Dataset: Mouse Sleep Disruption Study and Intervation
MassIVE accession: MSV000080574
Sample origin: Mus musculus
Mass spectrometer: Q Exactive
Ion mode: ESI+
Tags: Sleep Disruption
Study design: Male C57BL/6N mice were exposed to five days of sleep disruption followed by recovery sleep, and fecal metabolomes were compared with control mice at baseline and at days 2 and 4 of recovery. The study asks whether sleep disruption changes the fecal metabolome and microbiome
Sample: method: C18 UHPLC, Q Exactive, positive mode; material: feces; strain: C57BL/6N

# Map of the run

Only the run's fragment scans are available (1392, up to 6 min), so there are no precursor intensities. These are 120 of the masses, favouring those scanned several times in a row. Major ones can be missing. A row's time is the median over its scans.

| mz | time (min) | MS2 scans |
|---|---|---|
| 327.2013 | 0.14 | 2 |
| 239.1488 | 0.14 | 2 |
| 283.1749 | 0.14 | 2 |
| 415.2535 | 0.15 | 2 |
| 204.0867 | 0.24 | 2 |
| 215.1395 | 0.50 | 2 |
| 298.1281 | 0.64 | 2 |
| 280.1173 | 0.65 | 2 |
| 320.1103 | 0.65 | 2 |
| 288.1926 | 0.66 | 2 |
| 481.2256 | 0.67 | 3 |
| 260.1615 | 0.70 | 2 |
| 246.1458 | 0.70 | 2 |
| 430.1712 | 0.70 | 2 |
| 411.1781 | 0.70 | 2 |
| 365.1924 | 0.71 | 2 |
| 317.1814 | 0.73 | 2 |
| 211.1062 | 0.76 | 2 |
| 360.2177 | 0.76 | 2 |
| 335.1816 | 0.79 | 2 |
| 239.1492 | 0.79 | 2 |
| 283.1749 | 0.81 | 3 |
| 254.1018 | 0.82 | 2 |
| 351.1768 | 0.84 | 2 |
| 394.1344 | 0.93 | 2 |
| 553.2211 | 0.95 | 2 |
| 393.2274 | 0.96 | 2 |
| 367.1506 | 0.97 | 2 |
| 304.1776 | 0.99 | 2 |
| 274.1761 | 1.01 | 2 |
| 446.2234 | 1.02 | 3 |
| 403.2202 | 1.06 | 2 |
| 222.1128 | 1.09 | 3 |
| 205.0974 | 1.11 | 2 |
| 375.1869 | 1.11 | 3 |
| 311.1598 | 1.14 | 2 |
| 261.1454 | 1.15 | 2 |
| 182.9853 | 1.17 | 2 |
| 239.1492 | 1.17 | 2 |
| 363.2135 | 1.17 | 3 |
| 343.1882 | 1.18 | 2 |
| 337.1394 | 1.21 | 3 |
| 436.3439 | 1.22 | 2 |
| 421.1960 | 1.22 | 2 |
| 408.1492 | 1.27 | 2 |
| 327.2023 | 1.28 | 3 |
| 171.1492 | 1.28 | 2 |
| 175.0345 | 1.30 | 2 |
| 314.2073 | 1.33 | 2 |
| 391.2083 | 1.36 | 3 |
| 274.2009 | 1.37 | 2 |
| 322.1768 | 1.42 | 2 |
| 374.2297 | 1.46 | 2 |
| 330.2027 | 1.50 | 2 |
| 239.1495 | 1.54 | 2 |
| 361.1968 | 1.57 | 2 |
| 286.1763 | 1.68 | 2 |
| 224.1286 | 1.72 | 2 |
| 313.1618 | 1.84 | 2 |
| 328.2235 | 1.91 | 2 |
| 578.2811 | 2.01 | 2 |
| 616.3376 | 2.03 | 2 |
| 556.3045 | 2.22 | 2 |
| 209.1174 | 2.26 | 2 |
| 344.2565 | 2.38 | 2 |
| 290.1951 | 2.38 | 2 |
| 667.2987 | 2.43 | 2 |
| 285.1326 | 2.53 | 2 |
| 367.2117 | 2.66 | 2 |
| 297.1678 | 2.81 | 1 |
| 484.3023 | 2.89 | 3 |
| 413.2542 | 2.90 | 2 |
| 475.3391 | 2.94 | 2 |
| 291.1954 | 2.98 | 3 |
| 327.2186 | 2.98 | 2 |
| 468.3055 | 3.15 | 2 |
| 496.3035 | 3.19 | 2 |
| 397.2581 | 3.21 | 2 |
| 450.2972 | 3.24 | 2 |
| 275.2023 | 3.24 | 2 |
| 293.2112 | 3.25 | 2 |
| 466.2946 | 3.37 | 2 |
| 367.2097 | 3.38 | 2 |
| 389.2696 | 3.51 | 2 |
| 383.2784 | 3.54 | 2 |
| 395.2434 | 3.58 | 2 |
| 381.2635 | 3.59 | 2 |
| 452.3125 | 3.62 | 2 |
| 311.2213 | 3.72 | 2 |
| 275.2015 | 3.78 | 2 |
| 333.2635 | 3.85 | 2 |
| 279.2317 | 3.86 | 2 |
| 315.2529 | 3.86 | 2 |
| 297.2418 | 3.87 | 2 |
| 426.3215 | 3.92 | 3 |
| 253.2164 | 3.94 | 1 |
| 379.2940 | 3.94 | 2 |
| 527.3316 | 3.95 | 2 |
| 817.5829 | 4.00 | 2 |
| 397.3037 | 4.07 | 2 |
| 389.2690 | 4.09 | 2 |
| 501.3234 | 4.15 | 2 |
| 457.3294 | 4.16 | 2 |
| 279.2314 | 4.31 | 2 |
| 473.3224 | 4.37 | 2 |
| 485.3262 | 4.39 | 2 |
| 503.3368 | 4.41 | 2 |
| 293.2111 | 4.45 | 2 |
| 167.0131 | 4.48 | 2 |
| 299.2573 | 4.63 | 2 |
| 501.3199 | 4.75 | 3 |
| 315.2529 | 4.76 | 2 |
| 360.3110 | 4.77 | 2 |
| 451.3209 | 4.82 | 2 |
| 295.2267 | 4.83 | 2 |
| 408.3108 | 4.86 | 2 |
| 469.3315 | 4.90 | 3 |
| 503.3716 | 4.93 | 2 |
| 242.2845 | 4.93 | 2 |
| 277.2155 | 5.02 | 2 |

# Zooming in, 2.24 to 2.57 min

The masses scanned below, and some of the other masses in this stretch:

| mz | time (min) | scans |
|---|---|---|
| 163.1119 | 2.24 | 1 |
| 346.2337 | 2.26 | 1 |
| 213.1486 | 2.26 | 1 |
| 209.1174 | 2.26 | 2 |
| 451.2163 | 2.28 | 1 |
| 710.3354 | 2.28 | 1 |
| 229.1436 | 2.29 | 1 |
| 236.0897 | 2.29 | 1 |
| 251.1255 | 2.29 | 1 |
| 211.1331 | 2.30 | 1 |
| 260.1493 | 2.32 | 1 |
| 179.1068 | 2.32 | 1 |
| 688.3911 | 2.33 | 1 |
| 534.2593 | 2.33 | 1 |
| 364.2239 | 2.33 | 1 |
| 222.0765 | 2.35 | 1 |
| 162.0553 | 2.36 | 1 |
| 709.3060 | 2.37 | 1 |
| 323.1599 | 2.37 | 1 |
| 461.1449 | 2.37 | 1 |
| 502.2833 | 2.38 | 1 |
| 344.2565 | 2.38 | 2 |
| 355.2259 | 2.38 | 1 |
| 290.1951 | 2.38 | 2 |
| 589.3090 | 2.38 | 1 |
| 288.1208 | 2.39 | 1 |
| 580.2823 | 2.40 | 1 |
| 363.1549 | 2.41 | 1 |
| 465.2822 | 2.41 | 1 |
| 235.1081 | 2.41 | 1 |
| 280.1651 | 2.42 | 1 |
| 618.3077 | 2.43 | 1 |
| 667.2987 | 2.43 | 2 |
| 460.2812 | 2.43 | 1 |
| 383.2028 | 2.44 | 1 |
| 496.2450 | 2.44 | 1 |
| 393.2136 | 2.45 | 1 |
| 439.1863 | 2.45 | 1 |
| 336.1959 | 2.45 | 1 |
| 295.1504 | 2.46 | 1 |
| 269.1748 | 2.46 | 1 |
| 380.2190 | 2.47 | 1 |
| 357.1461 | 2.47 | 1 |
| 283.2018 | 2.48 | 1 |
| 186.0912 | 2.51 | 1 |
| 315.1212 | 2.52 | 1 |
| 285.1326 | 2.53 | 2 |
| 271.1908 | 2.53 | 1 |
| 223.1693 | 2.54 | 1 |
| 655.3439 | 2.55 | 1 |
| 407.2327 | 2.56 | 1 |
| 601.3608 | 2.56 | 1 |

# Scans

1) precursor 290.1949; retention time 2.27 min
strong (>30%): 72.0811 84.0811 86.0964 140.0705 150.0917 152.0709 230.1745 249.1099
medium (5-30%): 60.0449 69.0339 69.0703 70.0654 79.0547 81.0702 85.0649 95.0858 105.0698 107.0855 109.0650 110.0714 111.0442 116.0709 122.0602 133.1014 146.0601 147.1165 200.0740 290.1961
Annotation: Losses from the precursor: C2H4O2 to 230.1745. Fragments with one fitting formula: 147.1165 C11H15+, 133.1014 C10H13+, 116.0709 C5H10NO2+, 107.0855 C8H11+, 105.0698 C8H9+, 95.0858 C7H11+, 86.0964 C5H12N+, 84.0811 C5H10N+, 81.0702 C6H9+, 79.0547 C6H7+, 72.0811 C4H10N+, 70.0654 C4H8N+, 69.0703 C5H9+, 69.0339 C4H5O+, 60.0449 C2H6NO+.

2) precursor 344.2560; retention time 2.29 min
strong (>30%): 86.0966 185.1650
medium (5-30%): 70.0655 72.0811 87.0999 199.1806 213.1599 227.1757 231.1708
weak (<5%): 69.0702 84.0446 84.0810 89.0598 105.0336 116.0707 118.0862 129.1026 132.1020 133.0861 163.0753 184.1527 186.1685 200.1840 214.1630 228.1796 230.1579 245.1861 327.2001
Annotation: [M+H]+ of C17H33N3O4; a weak lead is Val-Leu-Ile, CCC(C)C(NC(=O)C(CC(C)C)NC(=O)C(N)C(C)C)C(=O)O or something close to it. Class: Polypeptides.
Annotated peaks: m/z 231.1708 C11H23N2O3+; m/z 227.1757 C12H23N2O2+; m/z 213.1599 C11H21N2O2+; m/z 199.1806 C11H23N2O+; m/z 185.1650 C10H21N2O+; m/z 132.1020 C6H14NO2+; m/z 86.0966 C5H12N+; m/z 72.0811 C4H10N+; m/z 70.0655 C4H8N+

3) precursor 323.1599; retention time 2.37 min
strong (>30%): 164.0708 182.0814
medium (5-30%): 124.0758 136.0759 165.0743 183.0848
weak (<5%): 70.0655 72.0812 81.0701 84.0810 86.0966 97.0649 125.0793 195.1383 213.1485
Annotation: Best ion formula, uncertain: C16H23N2O5+.
Annotated peaks: m/z 182.0814 C9H12NO3+; m/z 164.0708 C9H10NO2+; m/z 136.0759 C8H10NO+; m/z 124.0758 C7H10NO+

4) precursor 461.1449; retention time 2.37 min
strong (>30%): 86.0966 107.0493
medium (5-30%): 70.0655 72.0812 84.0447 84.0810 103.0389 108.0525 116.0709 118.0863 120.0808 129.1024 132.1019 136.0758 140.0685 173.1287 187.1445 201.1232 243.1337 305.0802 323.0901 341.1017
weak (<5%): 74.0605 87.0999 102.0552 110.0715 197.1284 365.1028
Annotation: Fragments with one fitting formula: 120.0808 C8H10N+, 118.0863 C5H12NO2+, 116.0709 C5H10NO2+, 103.0389 C4H7O3+, 86.0966 C5H12N+, 84.0810 C5H10N+, 84.0447 C4H6NO+, 72.0812 C4H10N+, 70.0655 C4H8N+.

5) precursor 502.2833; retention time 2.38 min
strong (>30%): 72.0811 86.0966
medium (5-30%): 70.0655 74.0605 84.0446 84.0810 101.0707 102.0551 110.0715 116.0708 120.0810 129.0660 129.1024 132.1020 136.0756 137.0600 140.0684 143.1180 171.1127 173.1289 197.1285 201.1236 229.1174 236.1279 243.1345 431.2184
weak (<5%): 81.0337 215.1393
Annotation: Best ion formula, uncertain: C22H40N5O8+.
Annotated peaks: m/z 243.1345 C11H19N2O4+; m/z 236.1279 C13H18NO3+; m/z 215.1393 C10H19N2O3+; m/z 201.1236 C9H17N2O3+; m/z 197.1285 C10H17N2O2+; m/z 173.1289 C8H17N2O2+; m/z 171.1127 C8H15N2O2+; m/z 143.1180 C7H15N2O+; m/z 137.0600 C8H9O2+; m/z 136.0756 C8H10NO+; m/z 132.1020 C6H14NO2+; m/z 129.1024 C6H13N2O+; m/z 129.0660 C5H9N2O2+; m/z 120.0810 C8H10N+; m/z 116.0708 C5H10NO2+; m/z 110.0715 C5H8N3+; m/z 102.0551 C4H8NO2+; m/z 101.0707 C4H9N2O+; m/z 86.0966 C5H12N+; m/z 84.0810 C5H10N+; m/z 84.0446 C4H6NO+; m/z 81.0337 C5H5O+; m/z 74.0605 C3H8NO+; m/z 72.0811 C4H10N+; m/z 70.0655 C4H8N+

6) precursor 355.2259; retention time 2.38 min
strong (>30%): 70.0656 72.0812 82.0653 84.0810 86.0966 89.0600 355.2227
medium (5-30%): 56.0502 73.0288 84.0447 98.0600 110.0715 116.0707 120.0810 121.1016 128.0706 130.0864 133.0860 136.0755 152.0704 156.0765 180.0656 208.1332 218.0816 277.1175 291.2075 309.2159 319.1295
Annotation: Ion C18H31N2O5+, likely [M+H]+ of C18H30N2O5; structure open.
Annotated peaks: m/z 355.2227 C18H31N2O5+ (precursor); m/z 309.2159 C17H29N2O3+ (CH2O2 lost); m/z 291.2075 C17H27N2O2+ (CH2O2 + H2O lost); m/z 208.1332 C12H18NO2+; m/z 180.0656 C9H10NO3+; m/z 152.0704 C8H10NO2+; m/z 136.0755 C8H10NO+; m/z 130.0864 C6H12NO2+; m/z 128.0706 C6H10NO2+; m/z 121.1016 C9H13+; m/z 120.0810 C8H10N+; m/z 116.0707 C5H10NO2+; m/z 98.0600 C5H8NO+; m/z 86.0966 C5H12N+; m/z 84.0810 C5H10N+; m/z 84.0447 C4H6NO+; m/z 82.0653 C5H8N+; m/z 73.0288 C3H5O2+; m/z 72.0812 C4H10N+; m/z 70.0656 C4H8N+; m/z 56.0502 C3H6N+

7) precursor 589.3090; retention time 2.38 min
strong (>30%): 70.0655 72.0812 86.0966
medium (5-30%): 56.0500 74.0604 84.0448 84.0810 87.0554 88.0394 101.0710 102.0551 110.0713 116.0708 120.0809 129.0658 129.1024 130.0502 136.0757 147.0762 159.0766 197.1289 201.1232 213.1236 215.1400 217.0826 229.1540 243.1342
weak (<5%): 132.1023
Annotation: Fragments with one fitting formula: 147.0762 C5H11N2O3+, 130.0502 C5H8NO3+, 129.0658 C5H9N2O2+, 120.0809 C8H10N+, 116.0708 C5H10NO2+, 102.0551 C4H8NO2+, 101.0710 C4H9N2O+, 88.0394 C3H6NO2+, 87.0554 C3H7N2O+, 86.0966 C5H12N+, 84.0810 C5H10N+, 84.0448 C4H6NO+, 74.0604 C3H8NO+, 72.0812 C4H10N+, 70.0655 C4H8N+, 56.0500 C3H6N+.

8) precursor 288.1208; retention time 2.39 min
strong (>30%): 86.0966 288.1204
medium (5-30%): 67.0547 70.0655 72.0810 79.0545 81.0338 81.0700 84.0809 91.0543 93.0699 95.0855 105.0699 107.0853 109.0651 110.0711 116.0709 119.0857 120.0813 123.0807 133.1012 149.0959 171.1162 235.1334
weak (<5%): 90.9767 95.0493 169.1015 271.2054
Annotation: Best ion formula, uncertain: C14H19NNaO4+.
Annotated peaks: m/z 288.1204 C14H19NNaO4+ (precursor); m/z 235.1334 C14H19O3+ (NNaO lost); m/z 171.1162 C13H15+; m/z 169.1015 C13H13+; m/z 149.0959 C10H13O+; m/z 133.1012 C10H13+; m/z 123.0807 C8H11O+; m/z 120.0813 C8H10N+; m/z 119.0857 C9H11+; m/z 116.0709 C5H10NO2+; m/z 109.0651 C7H9O+; m/z 107.0853 C8H11+; m/z 105.0699 C8H9+; m/z 95.0855 C7H11+; m/z 95.0493 C6H7O+; m/z 93.0699 C7H9+; m/z 91.0543 C7H7+; m/z 86.0966 C5H12N+; m/z 84.0809 C5H10N+; m/z 81.0700 C6H9+; m/z 81.0338 C5H5O+; m/z 79.0545 C6H7+; m/z 72.0810 C4H10N+; m/z 70.0655 C4H8N+; m/z 67.0547 C5H7+

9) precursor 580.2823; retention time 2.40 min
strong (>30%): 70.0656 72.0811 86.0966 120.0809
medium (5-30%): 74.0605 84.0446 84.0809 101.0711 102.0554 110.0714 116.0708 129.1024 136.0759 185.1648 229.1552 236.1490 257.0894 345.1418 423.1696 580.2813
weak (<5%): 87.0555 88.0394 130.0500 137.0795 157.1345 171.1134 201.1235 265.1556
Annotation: Fragments with one fitting formula: 120.0809 C8H10N+, 116.0708 C5H10NO2+, 102.0554 C4H8NO2+, 101.0711 C4H9N2O+, 86.0966 C5H12N+, 84.0809 C5H10N+, 84.0446 C4H6NO+, 74.0605 C3H8NO+, 72.0811 C4H10N+, 70.0656 C4H8N+.

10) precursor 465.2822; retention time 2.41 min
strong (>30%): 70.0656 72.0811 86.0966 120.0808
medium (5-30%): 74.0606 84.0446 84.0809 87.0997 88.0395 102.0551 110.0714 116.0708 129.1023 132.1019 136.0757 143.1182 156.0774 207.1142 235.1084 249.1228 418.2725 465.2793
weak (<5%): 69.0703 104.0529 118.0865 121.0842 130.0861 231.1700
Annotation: Best ion formula, uncertain: C22H37N6O5+. The call may need more than this one scan.
Annotated peaks: m/z 465.2793 C22H37N6O5+ (precursor); m/z 249.1228 C13H17N2O3+; m/z 235.1084 C12H15N2O3+; m/z 207.1142 C11H15N2O2+; m/z 156.0774 C6H10N3O2+; m/z 143.1182 C7H15N2O+; m/z 136.0757 C8H10NO+; m/z 132.1019 C6H14NO2+; m/z 129.1023 C6H13N2O+; m/z 120.0808 C8H10N+; m/z 116.0708 C5H10NO2+; m/z 110.0714 C5H8N3+; m/z 102.0551 C4H8NO2+; m/z 88.0395 C3H6NO2+; m/z 86.0966 C5H12N+; m/z 84.0809 C5H10N+; m/z 84.0446 C4H6NO+; m/z 74.0606 C3H8NO+; m/z 72.0811 C4H10N+; m/z 70.0656 C4H8N+

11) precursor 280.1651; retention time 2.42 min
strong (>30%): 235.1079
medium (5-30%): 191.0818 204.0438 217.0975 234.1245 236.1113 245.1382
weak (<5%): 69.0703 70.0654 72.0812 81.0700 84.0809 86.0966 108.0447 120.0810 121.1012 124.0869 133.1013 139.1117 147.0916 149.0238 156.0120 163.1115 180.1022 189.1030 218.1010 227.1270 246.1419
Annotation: Best ion formula, uncertain: C14H22N3O3+.
Annotated peaks: m/z 235.1079 C12H15N2O3+ (C2H7N lost); m/z 234.1245 C12H16N3O2+ (C2H6O lost); m/z 217.0975 C12H13N2O2+; m/z 191.0818 C10H11N2O2+ (C4H11NO lost); m/z 149.0238 C8H5O3+; m/z 84.0809 C5H10N+

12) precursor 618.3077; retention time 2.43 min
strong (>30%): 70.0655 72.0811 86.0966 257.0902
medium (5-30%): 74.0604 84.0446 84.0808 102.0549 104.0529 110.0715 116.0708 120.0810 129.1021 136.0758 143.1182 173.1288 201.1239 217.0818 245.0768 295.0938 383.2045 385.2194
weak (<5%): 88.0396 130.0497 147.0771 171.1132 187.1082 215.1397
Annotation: Fragments with one fitting formula: 120.0810 C8H10N+, 116.0708 C5H10NO2+, 102.0549 C4H8NO2+, 86.0966 C5H12N+, 84.0808 C5H10N+, 84.0446 C4H6NO+, 74.0604 C3H8NO+, 72.0811 C4H10N+, 70.0655 C4H8N+.

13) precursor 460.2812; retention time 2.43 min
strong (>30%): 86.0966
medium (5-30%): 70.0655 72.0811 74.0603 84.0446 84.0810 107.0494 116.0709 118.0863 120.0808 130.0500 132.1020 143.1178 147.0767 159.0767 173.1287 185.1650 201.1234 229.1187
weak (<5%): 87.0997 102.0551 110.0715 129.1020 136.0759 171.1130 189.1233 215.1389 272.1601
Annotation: Best ion formula, uncertain: C25H38N3O5+. This ion alone may not settle the call.
Annotated peaks: m/z 272.1601 C12H22N3O4+; m/z 229.1187 C10H17N2O4+; m/z 215.1389 C10H19N2O3+; m/z 201.1234 C9H17N2O3+; m/z 189.1233 C8H17N2O3+; m/z 185.1650 C10H21N2O+; m/z 173.1287 C8H17N2O2+; m/z 171.1130 C8H15N2O2+; m/z 159.0767 C6H11N2O3+; m/z 147.0767 C5H11N2O3+; m/z 143.1178 C7H15N2O+; m/z 132.1020 C6H14NO2+; m/z 130.0500 C5H8NO3+; m/z 129.1020 C6H13N2O+; m/z 120.0808 C8H10N+; m/z 118.0863 C5H12NO2+; m/z 116.0709 C5H10NO2+; m/z 110.0715 C5H8N3+; m/z 107.0494 C7H7O+; m/z 102.0551 C4H8NO2+; m/z 86.0966 C5H12N+; m/z 84.0810 C5H10N+; m/z 84.0446 C4H6NO+; m/z 74.0603 C3H8NO+; m/z 72.0811 C4H10N+; m/z 70.0655 C4H8N+

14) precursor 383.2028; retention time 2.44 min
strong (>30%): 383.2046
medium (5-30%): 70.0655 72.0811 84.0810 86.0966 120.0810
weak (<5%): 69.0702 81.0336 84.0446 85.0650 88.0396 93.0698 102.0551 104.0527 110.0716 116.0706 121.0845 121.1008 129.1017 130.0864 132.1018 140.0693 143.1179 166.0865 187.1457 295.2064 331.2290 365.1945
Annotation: Candidate ion formulas, none certain: C15H31N2O9+, score 0.59. The first would be C15H30N2O9 as [M+H]+. If C15H31N2O9+: peaks explained: 365.1945 C15H29N2O8+, 166.0865 C9H12NO2+, 143.1179 C7H15N2O+, 132.1018 C6H14NO2+, 130.0864 C6H12NO2+, 129.1017 C6H13N2O+, 121.1008 C9H13+, 120.0810 C8H10N+, 116.0706 C5H10NO2+, 102.0551 C4H8NO2+, 93.0698 C7H9+, 88.0396 C3H6NO2+, 86.0966 C5H12N+, 85.0650 C5H9O+, 84.0810 C5H10N+, 84.0446 C4H6NO+, 81.0336 C5H5O+, 72.0811 C4H10N+, 70.0655 C4H8N+, 69.0702 C5H9+.

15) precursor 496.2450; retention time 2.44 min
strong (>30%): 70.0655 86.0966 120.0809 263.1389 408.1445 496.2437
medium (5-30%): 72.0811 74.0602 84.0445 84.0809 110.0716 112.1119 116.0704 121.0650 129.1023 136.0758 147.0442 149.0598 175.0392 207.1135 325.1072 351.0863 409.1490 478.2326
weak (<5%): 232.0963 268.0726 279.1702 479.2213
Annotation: Ion C27H34N3O6+, likely [M+H]+ of C27H33N3O6; structure open. This scan alone may not settle the call.
Annotated peaks: m/z 496.2437 C27H34N3O6+ (precursor); m/z 479.2213 C27H31N2O6+ (NH3 lost); m/z 478.2326 C27H32N3O5+ (H2O lost); m/z 408.1445 C23H22NO6+ (C4H12N2 lost); m/z 351.0863 C20H15O6+; m/z 325.1072 C19H17O5+; m/z 279.1702 C15H23N2O3+; m/z 268.0726 C14H10N3O3+; m/z 263.1389 C14H19N2O3+; m/z 232.0963 C13H14NO3+; m/z 207.1135 C11H15N2O2+; m/z 175.0392 C10H7O3+; m/z 149.0598 C9H9O2+; m/z 147.0442 C9H7O2+; m/z 136.0758 C8H10NO+; m/z 129.1023 C6H13N2O+; m/z 121.0650 C8H9O+; m/z 120.0809 C8H10N+; m/z 116.0704 C5H10NO2+; m/z 112.1119 C7H14N+; m/z 110.0716 C5H8N3+; m/z 86.0966 C5H12N+; m/z 84.0809 C5H10N+; m/z 84.0445 C4H6NO+; m/z 74.0602 C3H8NO+; m/z 72.0811 C4H10N+; m/z 70.0655 C4H8N+
Candidates for C27H33N3O6 [M+H]+, with the chance of each: COc1ccc2cc1Oc1cc(cc(OC)c1O)C=CC(=O)NCCCCNCCCNC(=O)C=C2 (6%); COc1cc2ccc1Oc1cc(cc(OC)c1O)C=CC(=O)NCCCCNCCCNC(=O)C=C2 (in silico) (4%); COc1c2ccc(c1OC)Oc1cc(ccc1O)C=CC(=O)NCCCNCCCCNC(=O)C=C2 (3%); none of these (87%)

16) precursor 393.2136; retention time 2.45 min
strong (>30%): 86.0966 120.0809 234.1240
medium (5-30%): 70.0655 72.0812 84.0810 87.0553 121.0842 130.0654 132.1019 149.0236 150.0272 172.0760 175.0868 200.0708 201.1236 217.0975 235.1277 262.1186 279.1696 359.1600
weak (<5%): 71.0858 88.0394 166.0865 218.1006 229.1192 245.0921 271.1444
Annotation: [M+H]+ of C19H28N4O5; a weak lead is Asn-Phe-Leu, CC(C)CC(NC(=O)C(Cc1ccccc1)NC(=O)C(N)CC(N)=O)C(=O)O or something close to it. Class: Polypeptides.
Annotated peaks: m/z 279.1696 C15H23N2O3+; m/z 262.1186 C13H16N3O3+; m/z 245.0921 C13H13N2O3+; m/z 234.1240 C12H16N3O2+; m/z 217.0975 C12H13N2O2+; m/z 201.1236 C9H17N2O3+; m/z 200.0708 C12H10NO2+; m/z 175.0868 C10H11N2O+; m/z 172.0760 C11H10NO+; m/z 166.0865 C9H12NO2+; m/z 149.0236 C8H5O3+; m/z 132.1019 C6H14NO2+; m/z 130.0654 C9H8N+; m/z 120.0809 C8H10N+; m/z 87.0553 C3H7N2O+; m/z 86.0966 C5H12N+; m/z 84.0810 C5H10N+; m/z 72.0812 C4H10N+; m/z 70.0655 C4H8N+
Candidates for C19H28N4O5 [M+H]+, with the chance of each: Asn-Phe-Leu, CC(C)CC(NC(=O)C(Cc1ccccc1)NC(=O)C(N)CC(N)=O)C(=O)O (32%); Asn-Phe-Ile, CCC(C)C(NC(=O)C(Cc1ccccc1)NC(=O)C(N)CC(N)=O)C(=O)O (9%); none of these (59%)

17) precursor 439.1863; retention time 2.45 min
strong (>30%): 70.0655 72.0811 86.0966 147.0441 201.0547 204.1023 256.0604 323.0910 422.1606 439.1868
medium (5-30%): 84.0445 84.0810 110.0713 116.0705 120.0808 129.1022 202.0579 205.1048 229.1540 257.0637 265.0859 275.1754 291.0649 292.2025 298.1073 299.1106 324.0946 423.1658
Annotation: Ion C24H27N2O6+, likely [M+H]+ of C24H26N2O6; structure open.
Annotated peaks: m/z 439.1868 C24H27N2O6+ (precursor); m/z 422.1606 C24H24NO6+ (NH3 lost); m/z 323.0910 C19H15O5+; m/z 298.1073 C17H16NO4+; m/z 291.0649 C18H11O4+; m/z 275.1754 C16H23N2O2+; m/z 265.0859 C17H13O3+; m/z 256.0604 C14H10NO4+; m/z 204.1023 C12H14NO2+; m/z 201.0547 C12H9O3+; m/z 147.0441 C9H7O2+; m/z 129.1022 C6H13N2O+; m/z 120.0808 C8H10N+; m/z 116.0705 C5H10NO2+; m/z 86.0966 C5H12N+; m/z 84.0810 C5H10N+; m/z 84.0445 C4H6NO+; m/z 72.0811 C4H10N+; m/z 70.0655 C4H8N+

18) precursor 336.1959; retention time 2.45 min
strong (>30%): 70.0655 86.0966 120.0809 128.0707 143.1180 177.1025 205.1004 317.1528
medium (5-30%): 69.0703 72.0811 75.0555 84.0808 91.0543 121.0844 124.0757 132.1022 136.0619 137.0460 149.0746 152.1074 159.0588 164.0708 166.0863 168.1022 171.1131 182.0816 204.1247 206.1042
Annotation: Fragments with one fitting formula: 120.0809 C8H10N+, 91.0543 C7H7+, 86.0966 C5H12N+, 84.0808 C5H10N+, 75.0555 C2H7N2O+, 72.0811 C4H10N+, 70.0655 C4H8N+, 69.0703 C5H9+.

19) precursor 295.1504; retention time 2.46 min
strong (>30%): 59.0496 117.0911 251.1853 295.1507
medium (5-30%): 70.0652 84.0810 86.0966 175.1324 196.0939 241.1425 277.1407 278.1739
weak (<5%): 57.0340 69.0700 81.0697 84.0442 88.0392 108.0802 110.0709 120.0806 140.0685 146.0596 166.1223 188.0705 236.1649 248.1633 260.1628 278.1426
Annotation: Losses from the precursor: H2O to 277.1407. Fragments with one fitting formula: 86.0966 C5H12N+, 84.0810 C5H10N+, 70.0652 C4H8N+, 59.0496 C3H7O+.

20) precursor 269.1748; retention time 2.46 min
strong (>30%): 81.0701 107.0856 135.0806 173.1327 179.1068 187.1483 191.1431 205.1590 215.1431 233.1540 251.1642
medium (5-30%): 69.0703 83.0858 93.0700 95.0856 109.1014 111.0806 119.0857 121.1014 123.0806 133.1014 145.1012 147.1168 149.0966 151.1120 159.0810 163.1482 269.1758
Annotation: Losses from the precursor: H2O to 251.1642, 2 H2O to 233.1540, 3 H2O to 215.1431, CH2O2 + H2O to 205.1590. Fragments with one fitting formula: 163.1482 C12H19+, 149.0966 C10H13O+, 147.1168 C11H15+, 133.1014 C10H13+, 121.1014 C9H13+, 119.0857 C9H11+, 109.1014 C8H13+, 107.0856 C8H11+, 95.0856 C7H11+, 93.0700 C7H9+, 83.0858 C6H11+, 81.0701 C6H9+, 69.0703 C5H9+.

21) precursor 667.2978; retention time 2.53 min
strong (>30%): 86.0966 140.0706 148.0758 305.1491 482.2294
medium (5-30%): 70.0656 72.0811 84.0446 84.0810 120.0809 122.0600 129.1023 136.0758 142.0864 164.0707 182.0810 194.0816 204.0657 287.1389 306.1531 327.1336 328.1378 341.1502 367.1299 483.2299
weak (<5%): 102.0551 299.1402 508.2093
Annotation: Best ion formula, uncertain: C34H43N4O10+.
Annotated peaks: m/z 482.2294 C26H32N3O6+; m/z 367.1299 C20H19N2O5+; m/z 341.1502 C19H21N2O4+; m/z 327.1336 C18H19N2O4+; m/z 305.1491 C16H21N2O4+; m/z 299.1402 C17H19N2O3+; m/z 287.1389 C16H19N2O3+; m/z 204.0657 C11H10NO3+; m/z 194.0816 C10H12NO3+; m/z 182.0810 C9H12NO3+; m/z 164.0707 C9H10NO2+; m/z 148.0758 C9H10NO+; m/z 142.0864 C7H12NO2+; m/z 140.0706 C7H10NO2+; m/z 136.0758 C8H10NO+; m/z 129.1023 C6H13N2O+; m/z 122.0600 C7H8NO+; m/z 120.0809 C8H10N+; m/z 86.0966 C5H12N+; m/z 84.0810 C5H10N+; m/z 84.0446 C4H6NO+; m/z 72.0811 C4H10N+; m/z 70.0656 C4H8N+

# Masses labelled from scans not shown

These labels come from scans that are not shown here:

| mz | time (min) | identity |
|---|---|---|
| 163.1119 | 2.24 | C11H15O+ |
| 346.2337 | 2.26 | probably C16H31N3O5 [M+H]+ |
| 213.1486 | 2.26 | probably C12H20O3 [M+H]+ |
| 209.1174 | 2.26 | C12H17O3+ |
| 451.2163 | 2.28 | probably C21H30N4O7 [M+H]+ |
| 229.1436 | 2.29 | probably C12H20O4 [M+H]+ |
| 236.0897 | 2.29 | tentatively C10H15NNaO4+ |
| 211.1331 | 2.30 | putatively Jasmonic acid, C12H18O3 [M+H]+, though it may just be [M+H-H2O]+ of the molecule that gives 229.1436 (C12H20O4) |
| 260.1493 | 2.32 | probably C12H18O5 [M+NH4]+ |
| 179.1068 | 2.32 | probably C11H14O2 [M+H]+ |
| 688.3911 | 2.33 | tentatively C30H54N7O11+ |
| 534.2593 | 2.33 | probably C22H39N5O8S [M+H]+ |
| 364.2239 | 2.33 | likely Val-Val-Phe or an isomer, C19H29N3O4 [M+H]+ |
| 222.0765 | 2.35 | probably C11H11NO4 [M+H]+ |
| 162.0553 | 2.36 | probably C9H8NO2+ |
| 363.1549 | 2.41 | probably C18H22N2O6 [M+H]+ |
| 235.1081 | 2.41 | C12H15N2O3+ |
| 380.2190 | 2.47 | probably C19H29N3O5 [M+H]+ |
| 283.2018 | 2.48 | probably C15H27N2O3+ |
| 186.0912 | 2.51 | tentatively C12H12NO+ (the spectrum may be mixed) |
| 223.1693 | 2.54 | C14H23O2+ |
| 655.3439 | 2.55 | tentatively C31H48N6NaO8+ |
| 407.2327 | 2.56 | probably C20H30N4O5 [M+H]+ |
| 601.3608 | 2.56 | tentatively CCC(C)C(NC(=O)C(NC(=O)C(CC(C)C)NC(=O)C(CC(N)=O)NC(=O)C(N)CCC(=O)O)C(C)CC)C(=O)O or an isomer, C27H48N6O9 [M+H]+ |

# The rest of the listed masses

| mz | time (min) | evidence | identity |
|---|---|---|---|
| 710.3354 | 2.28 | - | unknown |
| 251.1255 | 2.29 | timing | probably [M+Na]+ of the molecule that gives 229.1436 (C12H20O4) |
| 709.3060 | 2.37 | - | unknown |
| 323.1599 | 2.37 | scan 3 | tentatively C16H23N2O5+ |
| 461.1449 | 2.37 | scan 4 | unknown |
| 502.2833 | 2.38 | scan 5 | tentatively C22H40N5O8+ |
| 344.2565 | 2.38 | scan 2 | tentatively Val-Leu-Ile or an isomer, C17H33N3O4 [M+H]+ |
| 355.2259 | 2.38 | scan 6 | probably C18H30N2O5 [M+H]+ |
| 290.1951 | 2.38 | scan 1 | unknown |
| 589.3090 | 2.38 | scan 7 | unknown |
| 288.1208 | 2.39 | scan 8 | tentatively C14H19NNaO4+ |
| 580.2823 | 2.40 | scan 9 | unknown |
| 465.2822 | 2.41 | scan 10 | tentatively C22H37N6O5+ |
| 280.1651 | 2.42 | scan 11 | tentatively C14H22N3O3+ |
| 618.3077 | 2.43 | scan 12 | unknown |
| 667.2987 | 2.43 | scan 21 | tentatively C34H43N4O10+ |
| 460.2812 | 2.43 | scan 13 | tentatively C25H38N3O5+ |
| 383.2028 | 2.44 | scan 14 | unknown |
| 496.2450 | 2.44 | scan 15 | probably C27H33N3O6 [M+H]+ |
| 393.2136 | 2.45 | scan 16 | tentatively Asn-Phe-Leu or an isomer, C19H28N4O5 [M+H]+ |
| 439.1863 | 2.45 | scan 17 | probably C24H26N2O6 [M+H]+ |
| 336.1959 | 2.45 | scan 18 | unknown |
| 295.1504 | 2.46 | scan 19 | unknown |
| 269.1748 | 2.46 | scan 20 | unknown |
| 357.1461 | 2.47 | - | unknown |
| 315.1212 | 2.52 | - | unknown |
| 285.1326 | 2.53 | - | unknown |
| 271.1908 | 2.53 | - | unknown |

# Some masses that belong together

- At 2.29 min, 2 masses probably come from one molecule, C12H20O4: 229.1436 [M+H]+ and 251.1255 [M+Na]+.